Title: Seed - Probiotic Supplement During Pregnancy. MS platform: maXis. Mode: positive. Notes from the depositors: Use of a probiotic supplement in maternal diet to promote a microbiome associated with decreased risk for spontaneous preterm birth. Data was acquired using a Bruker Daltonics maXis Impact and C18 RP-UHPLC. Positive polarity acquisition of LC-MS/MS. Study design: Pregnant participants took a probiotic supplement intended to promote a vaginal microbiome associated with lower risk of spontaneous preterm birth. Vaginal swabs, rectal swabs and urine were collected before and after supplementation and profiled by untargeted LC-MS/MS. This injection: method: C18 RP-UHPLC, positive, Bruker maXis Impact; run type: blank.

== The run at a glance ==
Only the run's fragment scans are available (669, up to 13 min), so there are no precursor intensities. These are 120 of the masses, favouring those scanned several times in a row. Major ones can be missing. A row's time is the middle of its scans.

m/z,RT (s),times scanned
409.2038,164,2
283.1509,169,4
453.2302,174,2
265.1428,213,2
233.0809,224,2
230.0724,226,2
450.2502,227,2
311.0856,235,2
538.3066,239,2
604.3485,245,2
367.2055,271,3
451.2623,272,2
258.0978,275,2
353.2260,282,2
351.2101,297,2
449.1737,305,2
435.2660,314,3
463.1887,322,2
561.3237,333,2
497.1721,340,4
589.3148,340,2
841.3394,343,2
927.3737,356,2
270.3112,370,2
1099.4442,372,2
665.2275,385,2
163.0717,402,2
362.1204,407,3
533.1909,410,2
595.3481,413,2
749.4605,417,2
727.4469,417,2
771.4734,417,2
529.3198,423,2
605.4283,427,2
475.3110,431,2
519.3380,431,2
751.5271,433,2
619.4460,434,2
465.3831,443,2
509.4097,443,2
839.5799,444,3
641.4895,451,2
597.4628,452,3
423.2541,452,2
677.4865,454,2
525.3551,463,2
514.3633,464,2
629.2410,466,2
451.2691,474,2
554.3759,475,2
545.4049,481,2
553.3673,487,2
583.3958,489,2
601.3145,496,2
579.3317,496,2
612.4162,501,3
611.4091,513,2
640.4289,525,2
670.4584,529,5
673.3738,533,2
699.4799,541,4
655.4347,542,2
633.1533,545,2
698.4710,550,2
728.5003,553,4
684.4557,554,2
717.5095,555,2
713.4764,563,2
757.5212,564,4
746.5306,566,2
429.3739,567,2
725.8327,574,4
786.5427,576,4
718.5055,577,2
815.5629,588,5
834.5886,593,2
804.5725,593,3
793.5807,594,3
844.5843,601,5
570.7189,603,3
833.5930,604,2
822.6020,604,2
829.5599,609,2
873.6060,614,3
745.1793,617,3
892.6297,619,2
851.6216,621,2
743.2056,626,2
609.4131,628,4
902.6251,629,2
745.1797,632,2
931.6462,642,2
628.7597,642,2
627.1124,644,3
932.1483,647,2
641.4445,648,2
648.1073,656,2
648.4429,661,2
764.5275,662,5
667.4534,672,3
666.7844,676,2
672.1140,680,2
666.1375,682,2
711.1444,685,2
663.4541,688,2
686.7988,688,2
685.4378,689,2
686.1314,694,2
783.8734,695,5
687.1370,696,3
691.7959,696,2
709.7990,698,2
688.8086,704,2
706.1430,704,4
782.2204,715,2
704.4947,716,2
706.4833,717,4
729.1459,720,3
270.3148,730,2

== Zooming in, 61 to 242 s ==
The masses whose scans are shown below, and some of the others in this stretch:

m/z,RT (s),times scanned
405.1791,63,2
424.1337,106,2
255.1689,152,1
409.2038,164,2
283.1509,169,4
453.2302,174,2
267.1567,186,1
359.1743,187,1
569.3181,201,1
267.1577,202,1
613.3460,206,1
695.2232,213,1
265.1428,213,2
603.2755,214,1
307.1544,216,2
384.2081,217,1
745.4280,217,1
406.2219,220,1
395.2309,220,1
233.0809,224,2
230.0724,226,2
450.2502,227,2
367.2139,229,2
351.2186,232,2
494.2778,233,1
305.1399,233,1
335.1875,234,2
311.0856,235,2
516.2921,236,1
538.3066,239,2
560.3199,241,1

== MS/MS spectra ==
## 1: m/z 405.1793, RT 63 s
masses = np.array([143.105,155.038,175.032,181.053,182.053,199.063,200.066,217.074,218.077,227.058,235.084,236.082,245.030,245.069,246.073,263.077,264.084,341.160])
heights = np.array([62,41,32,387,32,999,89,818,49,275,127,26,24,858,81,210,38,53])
Tentative formulas, best first: C19H25N4O6+, score 0.11. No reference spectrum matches.

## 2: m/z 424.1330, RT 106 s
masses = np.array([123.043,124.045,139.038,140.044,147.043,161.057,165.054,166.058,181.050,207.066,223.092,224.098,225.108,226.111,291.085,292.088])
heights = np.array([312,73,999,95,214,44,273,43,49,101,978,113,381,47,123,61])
Tentative formulas, best first: C22H22N3O4S+, score 0.14. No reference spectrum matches.

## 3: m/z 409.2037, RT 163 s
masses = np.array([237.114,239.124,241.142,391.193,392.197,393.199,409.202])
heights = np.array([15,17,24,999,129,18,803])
Neutral losses: H2O to 391.193. Tentative formulas, best first: C25H29O5+, score 0.78; C23H26FN4O2+, score 0.10. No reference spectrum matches.

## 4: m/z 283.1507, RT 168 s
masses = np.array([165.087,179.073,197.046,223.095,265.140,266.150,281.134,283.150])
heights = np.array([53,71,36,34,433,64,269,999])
Best ion formula, uncertain: C13H24NaO5+. Estimated probability 0.71.
Peak assignments: 223.095 C10H16NaO4+ (C3H8O lost); 265.140 C13H22NaO4+ (H2O lost); 283.150 C13H24NaO5+ precursor

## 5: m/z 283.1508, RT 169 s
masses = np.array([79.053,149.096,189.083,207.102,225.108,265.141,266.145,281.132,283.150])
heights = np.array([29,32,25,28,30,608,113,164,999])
Best ion formula, uncertain: C13H24NaO5+. Estimated probability 0.71.
Peak assignments: 149.096 C10H13O+; 225.108 C10H18NaO4+ (C3H6O lost); 265.141 C13H22NaO4+ (H2O lost); 283.150 C13H24NaO5+ precursor

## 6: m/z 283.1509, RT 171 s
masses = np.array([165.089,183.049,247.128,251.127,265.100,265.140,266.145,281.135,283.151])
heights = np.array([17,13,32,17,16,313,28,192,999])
Best ion formula, uncertain: C13H24NaO5+. Estimated probability 0.71.
Peak assignments: 251.127 C12H20NaO4+ (CH4O lost); 265.140 C13H22NaO4+ (H2O lost); 283.151 C13H24NaO5+ precursor

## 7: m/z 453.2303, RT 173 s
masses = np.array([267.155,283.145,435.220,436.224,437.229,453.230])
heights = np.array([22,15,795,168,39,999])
Neutral losses: H2O to 435.220. Tentative formulas, best first: C25H34NaO6+, score 0.18. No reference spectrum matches.

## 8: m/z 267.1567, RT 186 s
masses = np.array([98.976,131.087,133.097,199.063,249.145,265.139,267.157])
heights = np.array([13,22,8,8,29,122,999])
Best ion formula, uncertain: C15H23O4+. This scan alone may not settle the call.

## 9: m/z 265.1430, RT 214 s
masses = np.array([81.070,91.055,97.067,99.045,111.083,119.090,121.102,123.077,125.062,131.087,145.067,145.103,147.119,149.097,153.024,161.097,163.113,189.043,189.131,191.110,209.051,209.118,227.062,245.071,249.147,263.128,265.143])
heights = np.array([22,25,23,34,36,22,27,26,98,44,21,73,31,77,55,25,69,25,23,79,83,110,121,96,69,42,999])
Best ion formula, uncertain: C15H21O4+.

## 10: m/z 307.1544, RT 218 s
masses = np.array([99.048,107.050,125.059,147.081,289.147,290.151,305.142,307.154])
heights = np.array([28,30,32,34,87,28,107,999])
Composition C15H24NaO5+; not identified further. This scan alone may not settle the call.

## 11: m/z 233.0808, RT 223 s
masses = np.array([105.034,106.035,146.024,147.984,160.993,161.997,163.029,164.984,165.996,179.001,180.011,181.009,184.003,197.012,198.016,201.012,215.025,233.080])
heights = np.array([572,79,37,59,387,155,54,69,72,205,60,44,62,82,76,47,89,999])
[M+Na]+ of C11H14O4, probably 2-(2-Hydroxyethoxy)ethyl benzoate, O=C(OCCOCCO)c1ccccc1.

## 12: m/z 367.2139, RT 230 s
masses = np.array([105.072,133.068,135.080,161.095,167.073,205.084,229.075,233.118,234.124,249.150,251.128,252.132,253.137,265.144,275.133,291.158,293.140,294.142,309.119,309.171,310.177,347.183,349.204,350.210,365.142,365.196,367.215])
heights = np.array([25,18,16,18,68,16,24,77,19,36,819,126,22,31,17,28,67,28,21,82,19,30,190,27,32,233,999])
Best ion formula, uncertain: C20H31O6+. Estimated probability 0.64.
Peak assignments: 233.118 C14H17O3+; 249.150 C15H21O3+; 251.128 C14H19O4+; 293.140 C16H21O5+ (C4H10O lost); 309.171 C17H25O5+ (C3H6O lost); 349.204 C20H29O5+ (H2O lost); 367.215 C20H31O6+ precursor

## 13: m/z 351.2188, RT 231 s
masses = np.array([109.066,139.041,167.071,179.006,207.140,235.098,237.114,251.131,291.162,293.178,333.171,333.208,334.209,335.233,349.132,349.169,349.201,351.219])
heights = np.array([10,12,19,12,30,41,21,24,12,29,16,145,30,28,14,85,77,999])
Best ion formula, uncertain: C18H32NaO5+. This scan alone may not settle the call.

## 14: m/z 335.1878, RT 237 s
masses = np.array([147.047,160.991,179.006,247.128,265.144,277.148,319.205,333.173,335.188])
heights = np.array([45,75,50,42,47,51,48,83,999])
Best ion formula, uncertain: C17H28NaO5+. Another ion of the same compound would help confirm this.

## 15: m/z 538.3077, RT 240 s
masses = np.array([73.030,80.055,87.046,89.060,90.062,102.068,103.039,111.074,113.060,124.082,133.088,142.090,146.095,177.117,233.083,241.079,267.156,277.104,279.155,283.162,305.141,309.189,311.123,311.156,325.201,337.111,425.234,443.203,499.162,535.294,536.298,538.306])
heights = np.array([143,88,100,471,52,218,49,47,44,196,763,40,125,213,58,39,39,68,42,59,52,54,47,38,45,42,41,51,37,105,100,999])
Fragments with one fitting formula: 89.060 C4H9O2+, 87.046 C4H7O2+, 73.030 C3H5O2+. Formula: undetermined. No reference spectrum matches.

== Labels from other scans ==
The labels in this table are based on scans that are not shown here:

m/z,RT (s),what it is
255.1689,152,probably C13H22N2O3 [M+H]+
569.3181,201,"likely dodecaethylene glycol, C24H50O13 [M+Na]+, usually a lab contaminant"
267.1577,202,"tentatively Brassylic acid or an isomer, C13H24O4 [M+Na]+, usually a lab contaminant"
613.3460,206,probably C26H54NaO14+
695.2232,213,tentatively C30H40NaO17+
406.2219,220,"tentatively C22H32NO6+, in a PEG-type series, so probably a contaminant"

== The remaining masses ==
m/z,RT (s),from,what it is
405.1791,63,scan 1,unknown
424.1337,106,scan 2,unknown
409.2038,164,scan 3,unknown
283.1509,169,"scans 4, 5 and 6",tentatively C13H24NaO5+
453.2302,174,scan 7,unknown
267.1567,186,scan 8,tentatively C15H23O4+
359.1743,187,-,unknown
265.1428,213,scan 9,tentatively C15H21O4+
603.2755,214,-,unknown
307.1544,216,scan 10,probably C15H24NaO5+
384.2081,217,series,"probably a PEG-type polymer or detergent, in a series with steps of C2H4O"
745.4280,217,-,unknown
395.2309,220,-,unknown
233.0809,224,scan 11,"likely 2-(2-Hydroxyethoxy)ethyl benzoate, C11H14O4 [M+Na]+, usually a lab contaminant"
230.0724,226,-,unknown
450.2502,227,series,"probably a PEG-type polymer or detergent, in a series with steps of C2H4O"
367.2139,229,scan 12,tentatively C20H31O6+
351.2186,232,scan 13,tentatively C18H32NaO5+
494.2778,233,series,"probably a PEG-type polymer or detergent, in a series with steps of C2H4O"
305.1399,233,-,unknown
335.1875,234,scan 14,tentatively C17H28NaO5+
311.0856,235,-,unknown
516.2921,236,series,"probably a PEG-type polymer or detergent, in a series with steps of C2H4O"
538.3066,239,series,"probably a PEG-type polymer or detergent, in a series with steps of C2H4O"
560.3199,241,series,"probably a PEG-type polymer or detergent, in a series with steps of C2H4O"